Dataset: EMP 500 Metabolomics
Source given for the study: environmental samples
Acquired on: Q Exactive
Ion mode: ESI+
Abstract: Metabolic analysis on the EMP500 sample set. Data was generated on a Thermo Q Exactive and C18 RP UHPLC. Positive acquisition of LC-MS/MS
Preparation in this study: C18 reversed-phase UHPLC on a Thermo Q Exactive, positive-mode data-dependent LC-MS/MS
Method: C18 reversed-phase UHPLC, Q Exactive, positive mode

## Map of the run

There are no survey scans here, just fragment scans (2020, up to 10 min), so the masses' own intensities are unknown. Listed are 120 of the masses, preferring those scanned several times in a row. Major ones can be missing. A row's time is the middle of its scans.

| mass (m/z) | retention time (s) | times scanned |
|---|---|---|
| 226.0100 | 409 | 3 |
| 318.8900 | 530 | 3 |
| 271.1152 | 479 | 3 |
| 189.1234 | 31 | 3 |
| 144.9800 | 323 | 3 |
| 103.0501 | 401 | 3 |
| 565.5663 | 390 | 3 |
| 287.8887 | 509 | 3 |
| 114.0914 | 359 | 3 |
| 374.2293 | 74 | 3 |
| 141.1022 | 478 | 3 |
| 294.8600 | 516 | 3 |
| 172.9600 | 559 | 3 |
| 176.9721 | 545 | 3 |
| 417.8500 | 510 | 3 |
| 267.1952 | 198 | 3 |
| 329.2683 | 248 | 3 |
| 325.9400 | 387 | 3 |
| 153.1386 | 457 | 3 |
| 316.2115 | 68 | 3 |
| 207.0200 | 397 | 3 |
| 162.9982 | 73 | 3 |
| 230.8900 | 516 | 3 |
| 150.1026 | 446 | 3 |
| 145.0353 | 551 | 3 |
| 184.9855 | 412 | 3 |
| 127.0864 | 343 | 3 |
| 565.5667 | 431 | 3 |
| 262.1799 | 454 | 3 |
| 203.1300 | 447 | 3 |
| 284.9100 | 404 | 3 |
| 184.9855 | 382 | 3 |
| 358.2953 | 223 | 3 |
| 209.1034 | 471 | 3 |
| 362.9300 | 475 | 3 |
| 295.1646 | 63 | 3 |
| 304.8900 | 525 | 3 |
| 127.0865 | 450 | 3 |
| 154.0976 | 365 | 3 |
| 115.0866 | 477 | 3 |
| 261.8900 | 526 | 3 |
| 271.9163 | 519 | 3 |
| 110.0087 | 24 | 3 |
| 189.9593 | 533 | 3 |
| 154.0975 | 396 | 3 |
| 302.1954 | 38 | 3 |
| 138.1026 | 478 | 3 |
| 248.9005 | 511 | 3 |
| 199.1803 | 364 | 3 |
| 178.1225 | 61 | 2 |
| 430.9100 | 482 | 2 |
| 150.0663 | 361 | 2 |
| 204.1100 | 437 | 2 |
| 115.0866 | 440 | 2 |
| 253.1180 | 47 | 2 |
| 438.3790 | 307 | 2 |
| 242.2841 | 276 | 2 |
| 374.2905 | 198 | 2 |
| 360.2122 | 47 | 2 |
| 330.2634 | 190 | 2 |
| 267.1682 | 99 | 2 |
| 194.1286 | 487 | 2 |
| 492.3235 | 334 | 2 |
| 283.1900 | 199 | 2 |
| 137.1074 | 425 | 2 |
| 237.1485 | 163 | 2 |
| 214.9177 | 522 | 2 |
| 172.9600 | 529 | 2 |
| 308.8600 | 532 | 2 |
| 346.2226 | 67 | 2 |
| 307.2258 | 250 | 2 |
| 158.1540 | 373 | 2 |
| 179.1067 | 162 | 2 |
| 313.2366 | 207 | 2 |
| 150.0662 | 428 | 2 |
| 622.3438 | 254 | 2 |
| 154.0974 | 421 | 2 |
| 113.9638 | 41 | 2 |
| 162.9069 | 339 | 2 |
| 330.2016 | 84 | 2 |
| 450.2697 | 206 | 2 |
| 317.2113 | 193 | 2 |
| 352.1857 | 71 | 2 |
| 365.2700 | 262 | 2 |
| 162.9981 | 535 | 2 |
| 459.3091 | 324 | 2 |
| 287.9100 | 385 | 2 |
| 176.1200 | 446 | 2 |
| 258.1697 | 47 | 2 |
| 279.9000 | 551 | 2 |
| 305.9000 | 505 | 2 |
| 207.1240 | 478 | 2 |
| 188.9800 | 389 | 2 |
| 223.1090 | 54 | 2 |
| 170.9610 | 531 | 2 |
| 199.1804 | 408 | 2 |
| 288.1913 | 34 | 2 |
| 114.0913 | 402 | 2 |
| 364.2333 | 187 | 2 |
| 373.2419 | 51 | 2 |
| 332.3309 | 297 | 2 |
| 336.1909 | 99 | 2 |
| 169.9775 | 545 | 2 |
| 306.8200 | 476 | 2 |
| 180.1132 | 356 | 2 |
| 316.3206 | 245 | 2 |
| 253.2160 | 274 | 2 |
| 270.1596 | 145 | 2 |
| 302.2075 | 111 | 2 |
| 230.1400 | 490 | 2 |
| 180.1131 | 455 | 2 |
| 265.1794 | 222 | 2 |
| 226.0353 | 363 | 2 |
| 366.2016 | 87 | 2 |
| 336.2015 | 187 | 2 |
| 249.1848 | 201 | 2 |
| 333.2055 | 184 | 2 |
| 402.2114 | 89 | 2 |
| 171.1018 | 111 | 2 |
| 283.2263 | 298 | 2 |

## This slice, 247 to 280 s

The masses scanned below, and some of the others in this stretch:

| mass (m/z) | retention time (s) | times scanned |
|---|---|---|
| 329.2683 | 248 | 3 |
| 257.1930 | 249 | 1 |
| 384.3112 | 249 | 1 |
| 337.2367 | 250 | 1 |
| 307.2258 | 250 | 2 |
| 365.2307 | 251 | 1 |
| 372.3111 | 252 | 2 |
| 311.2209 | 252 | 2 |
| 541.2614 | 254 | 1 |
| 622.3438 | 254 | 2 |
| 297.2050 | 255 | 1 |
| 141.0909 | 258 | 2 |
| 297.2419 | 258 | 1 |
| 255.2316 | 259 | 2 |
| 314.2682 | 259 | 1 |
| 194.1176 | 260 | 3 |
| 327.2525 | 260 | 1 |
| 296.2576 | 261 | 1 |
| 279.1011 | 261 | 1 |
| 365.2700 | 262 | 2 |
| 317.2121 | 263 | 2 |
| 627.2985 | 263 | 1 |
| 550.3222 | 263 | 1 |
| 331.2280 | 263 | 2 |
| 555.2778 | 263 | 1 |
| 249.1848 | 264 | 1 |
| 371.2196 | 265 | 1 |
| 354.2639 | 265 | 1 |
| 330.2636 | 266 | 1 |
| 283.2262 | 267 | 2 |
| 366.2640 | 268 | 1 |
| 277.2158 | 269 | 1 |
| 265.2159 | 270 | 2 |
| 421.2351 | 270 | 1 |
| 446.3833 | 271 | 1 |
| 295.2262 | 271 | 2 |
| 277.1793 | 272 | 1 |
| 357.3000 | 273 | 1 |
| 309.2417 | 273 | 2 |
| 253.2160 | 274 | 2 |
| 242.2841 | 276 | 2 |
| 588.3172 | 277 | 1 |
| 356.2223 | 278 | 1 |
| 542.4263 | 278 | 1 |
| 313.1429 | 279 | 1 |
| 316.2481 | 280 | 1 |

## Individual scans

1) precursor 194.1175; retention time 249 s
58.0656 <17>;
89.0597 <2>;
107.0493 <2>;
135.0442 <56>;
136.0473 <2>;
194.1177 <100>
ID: C11H16NO2+; most likely C11H16NO2 as [M]+. No structure assigned.
Peak assignments:
- 58.0656 C3H8N+
- 107.0493 C7H7O+
- 135.0442 C8H7O2+
- 194.1177 C11H16NO2+ (precursor)
Possible structures for C11H16NO2 [M]+ (probability):
- (4-carboxyphenyl)methyl-trimethylazanium, C[N+](C)(C)Cc1ccc(C(=O)O)cc1: 57%
- (3-carboxyphenyl)methyl-trimethylazanium, C[N+](C)(C)Cc1cccc(C(=O)O)c1: 6%
- other: 37%

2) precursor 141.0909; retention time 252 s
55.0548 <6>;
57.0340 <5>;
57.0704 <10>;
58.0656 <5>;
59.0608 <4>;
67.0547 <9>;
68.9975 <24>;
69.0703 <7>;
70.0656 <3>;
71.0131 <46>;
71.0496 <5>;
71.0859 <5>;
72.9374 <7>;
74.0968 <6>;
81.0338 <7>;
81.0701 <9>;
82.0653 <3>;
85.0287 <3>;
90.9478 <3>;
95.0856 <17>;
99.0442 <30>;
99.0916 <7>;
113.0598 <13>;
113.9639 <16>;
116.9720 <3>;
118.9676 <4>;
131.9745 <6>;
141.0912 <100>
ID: C8H13O2+; most likely C8H12O2 as [M+H]+. No structure assigned.
Peak assignments:
- 55.0548 C4H7+
- 57.0340 C3H5O+
- 57.0704 C4H9+
- 67.0547 C5H7+
- 68.9975 C3HO2+
- 69.0703 C5H9+
- 71.0131 C3H3O2+
- 71.0496 C4H7O+
- 71.0859 C5H11+
- 81.0338 C5H5O+
- 81.0701 C6H9+
- 85.0287 C4H5O2+
- 95.0856 C7H11+
- 99.0442 C5H7O2+
- 113.0598 C6H9O2+
- 141.0912 C8H13O2+ (precursor)
Possible structures for C8H12O2 [M+H]+ (probability):
- 2,2-diethylcyclobutane-1,3-dione, CCC1(CC)C(=O)CC1=O: 18%
- oct-1-ene-1,3-dione, CCCCCC(=O)C=C=O: 3%
- other: 79%

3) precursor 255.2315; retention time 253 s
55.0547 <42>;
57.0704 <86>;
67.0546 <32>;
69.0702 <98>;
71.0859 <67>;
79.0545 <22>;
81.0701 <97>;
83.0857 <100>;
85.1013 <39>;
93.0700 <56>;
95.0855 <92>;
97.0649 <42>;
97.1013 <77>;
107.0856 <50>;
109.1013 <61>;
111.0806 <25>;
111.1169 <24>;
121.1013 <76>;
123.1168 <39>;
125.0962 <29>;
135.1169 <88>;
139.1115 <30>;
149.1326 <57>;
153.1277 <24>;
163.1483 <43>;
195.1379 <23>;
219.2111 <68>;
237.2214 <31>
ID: Ion formula C16H31O2+; adduct and structure open. Likely class: Fatty Acyls.
Peak assignments:
- 55.0547 C4H7+
- 57.0704 C4H9+
- 67.0546 C5H7+
- 69.0702 C5H9+
- 71.0859 C5H11+
- 79.0545 C6H7+
- 81.0701 C6H9+
- 83.0857 C6H11+
- 85.1013 C6H13+
- 93.0700 C7H9+
- 95.0855 C7H11+
- 97.0649 C6H9O+
- 97.1013 C7H13+
- 107.0856 C8H11+
- 109.1013 C8H13+
- 111.0806 C7H11O+
- 111.1169 C8H15+
- 121.1013 C9H13+
- 123.1168 C9H15+
- 125.0962 C8H13O+
- 135.1169 C10H15+
- 139.1115 C9H15O+
- 153.1277 C10H17O+
- 219.2111 C16H27+
- 237.2214 C16H29O+

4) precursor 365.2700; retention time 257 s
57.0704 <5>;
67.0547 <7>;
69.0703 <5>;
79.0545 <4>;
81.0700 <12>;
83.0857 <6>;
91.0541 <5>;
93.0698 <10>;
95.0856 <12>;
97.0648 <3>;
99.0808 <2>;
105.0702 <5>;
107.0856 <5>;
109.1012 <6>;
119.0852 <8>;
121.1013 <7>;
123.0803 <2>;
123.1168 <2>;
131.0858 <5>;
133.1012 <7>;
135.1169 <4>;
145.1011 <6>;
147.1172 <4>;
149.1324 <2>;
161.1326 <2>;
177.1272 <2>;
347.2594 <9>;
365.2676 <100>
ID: Ion formula C22H37O4+; adduct and structure open.
Peak assignments:
- 57.0704 C4H9+
- 67.0547 C5H7+
- 69.0703 C5H9+
- 79.0545 C6H7+
- 81.0700 C6H9+
- 83.0857 C6H11+
- 91.0541 C7H7+
- 93.0698 C7H9+
- 95.0856 C7H11+
- 97.0648 C6H9O+
- 99.0808 C6H11O+
- 105.0702 C8H9+
- 107.0856 C8H11+
- 109.1012 C8H13+
- 119.0852 C9H11+
- 121.1013 C9H13+
- 123.0803 C8H11O+
- 123.1168 C9H15+
- 131.0858 C10H11+
- 133.1012 C10H13+
- 135.1169 C10H15+
- 145.1011 C11H13+
- 147.1172 C11H15+
- 149.1324 C11H17+
- 161.1326 C12H17+
- 177.1272 C12H17O+
- 347.2594 C22H35O3+
- 365.2676 C22H37O4+ (precursor)

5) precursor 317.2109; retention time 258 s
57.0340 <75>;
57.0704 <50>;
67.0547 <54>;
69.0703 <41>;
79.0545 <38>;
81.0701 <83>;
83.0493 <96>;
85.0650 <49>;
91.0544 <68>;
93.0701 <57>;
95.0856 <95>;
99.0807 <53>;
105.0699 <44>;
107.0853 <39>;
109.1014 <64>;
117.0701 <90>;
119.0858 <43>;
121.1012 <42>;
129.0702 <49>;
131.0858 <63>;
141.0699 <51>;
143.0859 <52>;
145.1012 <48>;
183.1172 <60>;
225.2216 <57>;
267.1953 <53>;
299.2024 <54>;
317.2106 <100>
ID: Ion formula C20H29O3+; adduct and structure open.
Peak assignments:
- 57.0340 C3H5O+
- 57.0704 C4H9+
- 67.0547 C5H7+
- 69.0703 C5H9+
- 79.0545 C6H7+
- 81.0701 C6H9+
- 83.0493 C5H7O+
- 85.0650 C5H9O+
- 91.0544 C7H7+
- 93.0701 C7H9+
- 95.0856 C7H11+
- 99.0807 C6H11O+
- 105.0699 C8H9+
- 107.0853 C8H11+
- 109.1014 C8H13+
- 117.0701 C9H9+
- 119.0858 C9H11+
- 121.1012 C9H13+
- 129.0702 C10H9+
- 131.0858 C10H11+
- 141.0699 C11H9+
- 143.0859 C11H11+
- 145.1012 C11H13+
- 183.1172 C14H15+
- 267.1953 C16H27O3+
- 299.2024 C20H27O2+
- 317.2106 C20H29O3+ (precursor)

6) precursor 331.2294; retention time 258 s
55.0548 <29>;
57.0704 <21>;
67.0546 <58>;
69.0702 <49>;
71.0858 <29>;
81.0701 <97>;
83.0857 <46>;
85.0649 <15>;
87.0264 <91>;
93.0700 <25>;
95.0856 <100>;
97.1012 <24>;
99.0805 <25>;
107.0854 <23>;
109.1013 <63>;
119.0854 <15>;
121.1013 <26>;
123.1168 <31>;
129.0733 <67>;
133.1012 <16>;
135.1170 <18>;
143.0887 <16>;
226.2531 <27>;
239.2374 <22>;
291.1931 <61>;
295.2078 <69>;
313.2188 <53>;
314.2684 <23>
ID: C18H35O3S+ fits the precursor's mass; [M+H]+ of C18H34O3S. Structure not assigned.
Peak assignments:
- 55.0548 C4H7+
- 57.0704 C4H9+
- 67.0546 C5H7+
- 69.0702 C5H9+
- 71.0858 C5H11+
- 81.0701 C6H9+
- 83.0857 C6H11+
- 85.0649 C5H9O+
- 87.0264 C4H7S+
- 93.0700 C7H9+
- 95.0856 C7H11+
- 97.1012 C7H13+
- 99.0805 C6H11O+
- 107.0854 C8H11+
- 109.1013 C8H13+
- 119.0854 C9H11+
- 121.1013 C9H13+
- 123.1168 C9H15+
- 129.0733 C7H13S+
- 133.1012 C10H13+
- 135.1170 C10H15+
- 143.0887 C8H15S+
- 239.2374 C16H31O+
- 295.2078 C18H31OS+
- 313.2188 C18H33O2S+

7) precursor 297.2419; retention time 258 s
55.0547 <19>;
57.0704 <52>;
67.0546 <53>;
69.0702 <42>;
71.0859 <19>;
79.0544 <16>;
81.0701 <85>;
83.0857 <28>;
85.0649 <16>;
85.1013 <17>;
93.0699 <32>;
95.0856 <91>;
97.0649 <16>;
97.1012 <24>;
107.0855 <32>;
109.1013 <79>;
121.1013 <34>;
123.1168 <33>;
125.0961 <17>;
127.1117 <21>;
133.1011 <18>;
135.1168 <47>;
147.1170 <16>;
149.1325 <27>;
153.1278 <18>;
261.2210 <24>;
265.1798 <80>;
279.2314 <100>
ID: Ion formula C18H33O3+; adduct and structure open.
Peak assignments:
- 55.0547 C4H7+
- 57.0704 C4H9+
- 67.0546 C5H7+
- 69.0702 C5H9+
- 71.0859 C5H11+
- 79.0544 C6H7+
- 81.0701 C6H9+
- 83.0857 C6H11+
- 85.0649 C5H9O+
- 85.1013 C6H13+
- 93.0699 C7H9+
- 95.0856 C7H11+
- 97.0649 C6H9O+
- 97.1012 C7H13+
- 107.0855 C8H11+
- 109.1013 C8H13+
- 121.1013 C9H13+
- 123.1168 C9H15+
- 125.0961 C8H13O+
- 127.1117 C8H15O+
- 133.1011 C10H13+
- 135.1168 C10H15+
- 147.1170 C11H15+
- 149.1325 C11H17+
- 153.1278 C10H17O+
- 261.2210 C18H29O+
- 279.2314 C18H31O2+

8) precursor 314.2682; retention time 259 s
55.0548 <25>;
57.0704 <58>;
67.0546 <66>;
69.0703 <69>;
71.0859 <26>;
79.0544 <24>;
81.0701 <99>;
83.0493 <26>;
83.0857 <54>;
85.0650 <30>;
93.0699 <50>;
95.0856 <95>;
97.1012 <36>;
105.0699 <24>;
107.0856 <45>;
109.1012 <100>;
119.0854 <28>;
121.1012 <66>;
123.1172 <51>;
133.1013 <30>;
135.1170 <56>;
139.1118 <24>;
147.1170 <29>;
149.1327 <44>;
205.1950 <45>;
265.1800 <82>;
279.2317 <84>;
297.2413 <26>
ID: Ion formula C18H36NO3+; adduct and structure open.
Peak assignments:
- 55.0548 C4H7+
- 57.0704 C4H9+
- 67.0546 C5H7+
- 69.0703 C5H9+
- 71.0859 C5H11+
- 79.0544 C6H7+
- 81.0701 C6H9+
- 83.0493 C5H7O+
- 83.0857 C6H11+
- 85.0650 C5H9O+
- 93.0699 C7H9+
- 95.0856 C7H11+
- 97.1012 C7H13+
- 105.0699 C8H9+
- 107.0856 C8H11+
- 109.1012 C8H13+
- 119.0854 C9H11+
- 121.1012 C9H13+
- 123.1172 C9H15+
- 133.1013 C10H13+
- 135.1170 C10H15+
- 139.1118 C9H15O+
- 147.1170 C11H15+
- 149.1327 C11H17+
- 205.1950 C15H25+
- 279.2317 C18H31O2+
- 297.2413 C18H33O3+

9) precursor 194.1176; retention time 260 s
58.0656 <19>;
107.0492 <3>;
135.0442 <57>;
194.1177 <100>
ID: C11H16NO2+; most likely C11H16NO2 as [M]+. No structure assigned.
Peak assignments:
- 58.0656 C3H8N+
- 107.0492 C7H7O+
- 135.0442 C8H7O2+
- 194.1177 C11H16NO2+ (precursor)
Possible structures for C11H16NO2 [M]+ (probability):
- (4-carboxyphenyl)methyl-trimethylazanium, C[N+](C)(C)Cc1ccc(C(=O)O)cc1: 57%
- (3-carboxyphenyl)methyl-trimethylazanium, C[N+](C)(C)Cc1cccc(C(=O)O)c1: 6%
- other: 37%

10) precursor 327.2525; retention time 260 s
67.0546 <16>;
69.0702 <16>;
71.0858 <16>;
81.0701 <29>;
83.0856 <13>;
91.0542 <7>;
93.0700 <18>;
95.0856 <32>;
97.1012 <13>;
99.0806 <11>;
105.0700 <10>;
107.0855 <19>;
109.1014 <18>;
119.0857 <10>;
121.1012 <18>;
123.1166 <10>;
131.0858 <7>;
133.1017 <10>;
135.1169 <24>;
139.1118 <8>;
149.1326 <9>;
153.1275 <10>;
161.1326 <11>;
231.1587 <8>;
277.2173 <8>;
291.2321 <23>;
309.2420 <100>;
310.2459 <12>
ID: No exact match. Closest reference: FA 18:2;O3 ([M+H-H2O]+ 311.2217), shifted by +16.0313 (+CH4). Ion formula C19H35O4+. The scaffold is a hypothesis.
Peak assignments:
- 67.0546 C5H7+
- 69.0702 C5H9+
- 71.0858 C5H11+
- 81.0701 C6H9+
- 83.0856 C6H11+
- 91.0542 C7H7+
- 93.0700 C7H9+
- 95.0856 C7H11+
- 97.1012 C7H13+
- 99.0806 C6H11O+
- 105.0700 C8H9+
- 107.0855 C8H11+
- 109.1014 C8H13+
- 119.0857 C9H11+
- 121.1012 C9H13+
- 123.1166 C9H15+
- 131.0858 C10H11+
- 133.1017 C10H13+
- 135.1169 C10H15+
- 139.1118 C9H15O+
- 149.1326 C11H17+
- 153.1275 C10H17O+
- 161.1326 C12H17+
- 291.2321 C19H31O2+
- 309.2420 C19H33O3+

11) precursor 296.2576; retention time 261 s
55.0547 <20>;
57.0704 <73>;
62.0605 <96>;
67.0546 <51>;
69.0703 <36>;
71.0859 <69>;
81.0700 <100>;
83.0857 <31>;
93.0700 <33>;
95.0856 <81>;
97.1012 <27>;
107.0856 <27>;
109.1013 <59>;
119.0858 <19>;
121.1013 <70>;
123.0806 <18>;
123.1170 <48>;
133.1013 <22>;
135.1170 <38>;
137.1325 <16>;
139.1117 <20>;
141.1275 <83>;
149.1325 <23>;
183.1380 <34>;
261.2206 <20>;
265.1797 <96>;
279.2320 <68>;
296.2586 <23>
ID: NAE 16:2, C18H33NO2, [M+H]+; N-acylethanolamine by its class-specific fragments.
Peak assignments:
- 55.0547 C4H7+
- 57.0704 C4H9+
- 62.0605 C2H8NO+
- 67.0546 C5H7+
- 69.0703 C5H9+
- 71.0859 C5H11+
- 81.0700 C6H9+
- 83.0857 C6H11+
- 93.0700 C7H9+
- 95.0856 C7H11+
- 97.1012 C7H13+
- 107.0856 C8H11+
- 109.1013 C8H13+
- 119.0858 C9H11+
- 121.1013 C9H13+
- 123.0806 C8H11O+
- 123.1170 C9H15+
- 133.1013 C10H13+
- 135.1170 C10H15+
- 137.1325 C10H17+
- 139.1117 C9H15O+
- 141.1275 C9H17O+
- 149.1325 C11H17+
- 183.1380 C11H19O2+
- 261.2206 C18H29O+
- 279.2320 C18H31O2+
- 296.2586 C18H34NO2+ (precursor)

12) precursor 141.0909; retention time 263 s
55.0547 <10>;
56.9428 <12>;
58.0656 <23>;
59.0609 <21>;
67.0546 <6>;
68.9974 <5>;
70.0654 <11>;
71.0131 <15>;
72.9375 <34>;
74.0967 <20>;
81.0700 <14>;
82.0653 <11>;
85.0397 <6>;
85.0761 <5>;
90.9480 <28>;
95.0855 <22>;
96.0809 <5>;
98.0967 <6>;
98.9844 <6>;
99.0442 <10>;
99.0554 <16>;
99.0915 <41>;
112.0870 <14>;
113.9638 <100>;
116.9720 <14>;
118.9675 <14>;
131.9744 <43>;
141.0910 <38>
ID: Losses from the precursor: C3H6 to 99.0442, CH2O2 to 95.0855, C2H4O2 to 81.0700. Fragments with one fitting formula: 99.0915 C5H11N2+, 99.0554 C4H7N2O+, 96.0809 C6H10N+, 95.0855 C7H11+, 85.0761 C4H9N2+, 85.0397 C3H5N2O+, 82.0653 C5H8N+, 81.0700 C6H9+, 71.0131 C3H3O2+, 70.0654 C4H8N+, 67.0546 C5H7+, 55.0547 C4H7+. No formula scored well. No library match.

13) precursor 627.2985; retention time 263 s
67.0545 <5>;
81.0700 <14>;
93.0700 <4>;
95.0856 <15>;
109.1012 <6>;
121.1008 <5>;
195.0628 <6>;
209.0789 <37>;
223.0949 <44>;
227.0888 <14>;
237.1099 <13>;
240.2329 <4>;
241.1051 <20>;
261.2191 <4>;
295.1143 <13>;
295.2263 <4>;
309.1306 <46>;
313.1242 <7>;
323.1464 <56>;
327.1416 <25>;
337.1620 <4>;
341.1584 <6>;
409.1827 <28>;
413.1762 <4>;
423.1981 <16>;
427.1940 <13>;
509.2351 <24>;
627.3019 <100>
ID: C29H48NaO13+; most likely C29H48O13 as [M+Na]+. No structure assigned.
Peak assignments:
- 67.0545 C5H7+
- 81.0700 C6H9+
- 93.0700 C7H9+
- 95.0856 C7H11+
- 109.1012 C8H13+
- 121.1008 C9H13+
- 195.0628 C8H12NaO4+
- 209.0789 C9H14NaO4+
- 223.0949 C10H16NaO4+
- 227.0888 C9H16NaO5+
- 237.1099 C11H18NaO4+
- 241.1051 C10H18NaO5+
- 261.2191 C16H30NaO+
- 295.1143 C13H20NaO6+
- 309.1306 C14H22NaO6+
- 323.1464 C15H24NaO6+
- 327.1416 C14H24NaO7+
- 337.1620 C16H26NaO6+
- 409.1827 C19H30NaO8+
- 413.1762 C18H30NaO9+
- 423.1981 C20H32NaO8+
- 509.2351 C24H38NaO10+
- 627.3019 C29H48NaO13+ (precursor)

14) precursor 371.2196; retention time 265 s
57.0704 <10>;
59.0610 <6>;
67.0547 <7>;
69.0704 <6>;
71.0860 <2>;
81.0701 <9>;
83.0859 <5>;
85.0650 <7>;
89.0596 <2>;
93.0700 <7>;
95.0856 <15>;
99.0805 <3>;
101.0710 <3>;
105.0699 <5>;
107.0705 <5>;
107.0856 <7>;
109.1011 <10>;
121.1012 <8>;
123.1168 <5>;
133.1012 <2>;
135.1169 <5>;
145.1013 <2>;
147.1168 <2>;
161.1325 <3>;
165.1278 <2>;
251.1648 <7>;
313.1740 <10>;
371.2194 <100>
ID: Tentative composition C21H32NaO4+.
Peak assignments:
- 57.0704 C4H9+
- 67.0547 C5H7+
- 69.0704 C5H9+
- 71.0860 C5H11+
- 81.0701 C6H9+
- 83.0859 C6H11+
- 85.0650 C5H9O+
- 93.0700 C7H9+
- 95.0856 C7H11+
- 99.0805 C6H11O+
- 105.0699 C8H9+
- 107.0705 C4H11O3+
- 107.0856 C8H11+
- 109.1011 C8H13+
- 121.1012 C9H13+
- 123.1168 C9H15+
- 133.1012 C10H13+
- 135.1169 C10H15+
- 145.1013 C11H13+
- 147.1168 C11H15+
- 161.1325 C12H17+
- 165.1278 C11H17O+
- 251.1648 C15H23O3+
- 371.2194 C21H32NaO4+ (precursor)

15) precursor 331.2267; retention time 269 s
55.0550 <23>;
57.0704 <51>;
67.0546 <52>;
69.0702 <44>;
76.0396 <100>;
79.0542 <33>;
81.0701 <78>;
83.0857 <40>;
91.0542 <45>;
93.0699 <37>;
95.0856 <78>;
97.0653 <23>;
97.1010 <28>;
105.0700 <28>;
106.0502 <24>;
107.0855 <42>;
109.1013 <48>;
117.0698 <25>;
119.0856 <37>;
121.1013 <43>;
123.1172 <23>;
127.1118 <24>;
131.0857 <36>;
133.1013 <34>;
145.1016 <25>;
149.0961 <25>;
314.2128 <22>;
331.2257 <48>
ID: Tentative composition C19H32NaO3+.
Peak assignments:
- 55.0550 C4H7+
- 57.0704 C4H9+
- 67.0546 C5H7+
- 69.0702 C5H9+
- 79.0542 C6H7+
- 81.0701 C6H9+
- 83.0857 C6H11+
- 91.0542 C7H7+
- 93.0699 C7H9+
- 95.0856 C7H11+
- 97.0653 C6H9O+
- 97.1010 C7H13+
- 105.0700 C8H9+
- 107.0855 C8H11+
- 109.1013 C8H13+
- 117.0698 C9H9+
- 119.0856 C9H11+
- 121.1013 C9H13+
- 123.1172 C9H15+
- 127.1118 C8H15O+
- 131.0857 C10H11+
- 133.1013 C10H13+
- 145.1016 C11H13+
- 149.0961 C10H13O+
- 331.2257 C19H32NaO3+ (precursor)

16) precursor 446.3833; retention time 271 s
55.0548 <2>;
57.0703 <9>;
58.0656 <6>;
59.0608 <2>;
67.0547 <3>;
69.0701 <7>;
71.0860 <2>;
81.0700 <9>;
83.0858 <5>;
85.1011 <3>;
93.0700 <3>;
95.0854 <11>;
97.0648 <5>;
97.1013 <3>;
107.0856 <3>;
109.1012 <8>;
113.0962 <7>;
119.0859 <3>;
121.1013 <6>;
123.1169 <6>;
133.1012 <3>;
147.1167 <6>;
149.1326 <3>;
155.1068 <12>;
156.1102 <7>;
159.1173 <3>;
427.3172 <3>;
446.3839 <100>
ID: Tentative formulas, best first: C25H52NO5+ 0.61. Under C25H52NO5+: fragment formulas: 159.1173 C12H15+, 155.1068 C9H15O2+, 149.1326 C11H17+, 147.1167 C11H15+, 133.1012 C10H13+, 123.1169 C9H15+, 121.1013 C9H13+, 119.0859 C9H11+, 113.0962 C7H13O+, 109.1012 C8H13+, 107.0856 C8H11+, 97.1013 C7H13+, 97.0648 C6H9O+, 95.0854 C7H11+, 93.0700 C7H9+, 85.1011 C6H13+, 83.0858 C6H11+, 81.0700 C6H9+, 71.0860 C5H11+, 69.0701 C5H9+, 67.0547 C5H7+, 57.0703 C4H9+, 55.0548 C4H7+. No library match.

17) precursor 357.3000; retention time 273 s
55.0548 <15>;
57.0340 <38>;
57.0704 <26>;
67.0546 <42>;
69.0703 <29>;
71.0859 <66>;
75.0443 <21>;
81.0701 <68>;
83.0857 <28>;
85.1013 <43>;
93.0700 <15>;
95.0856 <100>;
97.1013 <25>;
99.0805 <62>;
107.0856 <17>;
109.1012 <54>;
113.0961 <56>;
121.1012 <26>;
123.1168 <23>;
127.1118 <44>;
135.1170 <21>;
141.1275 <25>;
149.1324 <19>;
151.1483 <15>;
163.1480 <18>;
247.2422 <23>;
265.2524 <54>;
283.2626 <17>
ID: Ion formula C21H41O4+; adduct and structure open.
Peak assignments:
- 55.0548 C4H7+
- 57.0340 C3H5O+
- 57.0704 C4H9+
- 67.0546 C5H7+
- 69.0703 C5H9+
- 71.0859 C5H11+
- 75.0443 C3H7O2+
- 81.0701 C6H9+
- 83.0857 C6H11+
- 85.1013 C6H13+
- 93.0700 C7H9+
- 95.0856 C7H11+
- 97.1013 C7H13+
- 99.0805 C6H11O+
- 107.0856 C8H11+
- 109.1012 C8H13+
- 113.0961 C7H13O+
- 121.1012 C9H13+
- 123.1168 C9H15+
- 127.1118 C8H15O+
- 135.1170 C10H15+
- 141.1275 C9H17O+
- 149.1324 C11H17+
- 151.1483 C11H19+
- 163.1480 C12H19+
- 247.2422 C18H31+
- 265.2524 C18H33O+
- 283.2626 C18H35O2+

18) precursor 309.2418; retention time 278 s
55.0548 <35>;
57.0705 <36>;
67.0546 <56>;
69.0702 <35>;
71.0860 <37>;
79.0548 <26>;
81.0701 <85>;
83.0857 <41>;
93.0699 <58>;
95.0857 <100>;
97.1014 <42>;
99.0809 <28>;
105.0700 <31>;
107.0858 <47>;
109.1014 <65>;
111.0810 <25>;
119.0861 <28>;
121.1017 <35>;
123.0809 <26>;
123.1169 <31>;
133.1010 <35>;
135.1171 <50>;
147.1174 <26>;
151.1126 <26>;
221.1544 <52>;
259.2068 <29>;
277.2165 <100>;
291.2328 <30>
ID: Tentatively the lipid FA 18:3;O methyl ester (C19H32O3, [M+H]+).
Peak assignments:
- 55.0548 C4H7+
- 57.0705 C4H9+
- 67.0546 C5H7+
- 69.0702 C5H9+
- 71.0860 C5H11+
- 79.0548 C6H7+
- 81.0701 C6H9+
- 83.0857 C6H11+
- 93.0699 C7H9+
- 95.0857 C7H11+
- 97.1014 C7H13+
- 99.0809 C6H11O+
- 105.0700 C8H9+
- 107.0858 C8H11+
- 109.1014 C8H13+
- 111.0810 C7H11O+
- 119.0861 C9H11+
- 121.1017 C9H13+
- 123.0809 C8H11O+
- 123.1169 C9H15+
- 133.1010 C10H13+
- 135.1171 C10H15+
- 147.1174 C11H15+
- 151.1126 C10H15O+
- 221.1544 C14H21O2+
- 259.2068 C18H27O+
- 277.2165 C18H29O2+
- 291.2328 C19H31O2+

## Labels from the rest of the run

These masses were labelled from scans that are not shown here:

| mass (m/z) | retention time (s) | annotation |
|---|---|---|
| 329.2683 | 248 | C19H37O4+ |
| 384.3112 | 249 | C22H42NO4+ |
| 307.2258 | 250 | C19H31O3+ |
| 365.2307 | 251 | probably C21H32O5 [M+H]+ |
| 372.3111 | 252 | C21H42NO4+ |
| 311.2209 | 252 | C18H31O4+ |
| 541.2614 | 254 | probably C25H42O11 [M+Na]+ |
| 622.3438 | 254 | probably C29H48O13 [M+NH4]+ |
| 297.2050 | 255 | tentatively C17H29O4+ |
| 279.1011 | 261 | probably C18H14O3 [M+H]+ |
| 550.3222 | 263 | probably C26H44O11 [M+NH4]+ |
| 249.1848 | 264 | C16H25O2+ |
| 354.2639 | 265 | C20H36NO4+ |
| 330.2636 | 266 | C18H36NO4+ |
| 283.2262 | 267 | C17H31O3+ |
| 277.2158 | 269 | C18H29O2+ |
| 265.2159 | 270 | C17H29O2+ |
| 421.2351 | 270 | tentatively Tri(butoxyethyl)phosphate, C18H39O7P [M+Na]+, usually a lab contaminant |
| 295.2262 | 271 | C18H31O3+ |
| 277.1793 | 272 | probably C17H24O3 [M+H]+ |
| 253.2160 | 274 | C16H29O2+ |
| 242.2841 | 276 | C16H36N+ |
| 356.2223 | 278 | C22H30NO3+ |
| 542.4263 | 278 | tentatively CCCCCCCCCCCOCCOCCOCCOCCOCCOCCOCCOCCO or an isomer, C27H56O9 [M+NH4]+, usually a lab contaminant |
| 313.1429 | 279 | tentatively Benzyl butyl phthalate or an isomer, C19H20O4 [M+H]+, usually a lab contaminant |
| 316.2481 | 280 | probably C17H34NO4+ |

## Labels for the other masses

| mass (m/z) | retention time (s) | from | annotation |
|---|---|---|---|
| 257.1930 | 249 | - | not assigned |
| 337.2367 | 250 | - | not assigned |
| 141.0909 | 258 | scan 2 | probably C8H12O2 [M+H]+ |
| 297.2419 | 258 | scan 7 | C18H33O3+ |
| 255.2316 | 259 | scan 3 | C16H31O2+ |
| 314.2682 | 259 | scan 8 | C18H36NO3+ |
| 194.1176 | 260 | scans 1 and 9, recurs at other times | probably C11H16NO2 [M]+ (perhaps background, or a peak's tail) |
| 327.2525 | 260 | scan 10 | C19H35O4+ |
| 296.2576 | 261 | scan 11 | NAE 16:2, C18H33NO2 [M+H]+ |
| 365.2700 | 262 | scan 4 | C22H37O4+ |
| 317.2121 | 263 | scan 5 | C20H29O3+ |
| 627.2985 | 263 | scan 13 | probably C29H48O13 [M+Na]+ |
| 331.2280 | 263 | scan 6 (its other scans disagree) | probably C18H34O3S [M+H]+ |
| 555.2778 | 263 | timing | probably [M+Na]+ of the molecule that gives 550.3222 (C26H44O11) |
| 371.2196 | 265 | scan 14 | tentatively C21H32NaO4+ |
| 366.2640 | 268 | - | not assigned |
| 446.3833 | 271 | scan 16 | not assigned |
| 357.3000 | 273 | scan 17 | C21H41O4+ |
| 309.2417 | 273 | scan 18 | tentatively FA 18:3;O methyl ester, C19H32O3 [M+H]+ |
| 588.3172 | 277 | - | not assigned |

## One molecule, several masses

- At 263 s, 2 masses probably come from one molecule, C26H44O11: 550.3222 [M+NH4]+ and 555.2778 [M+Na]+.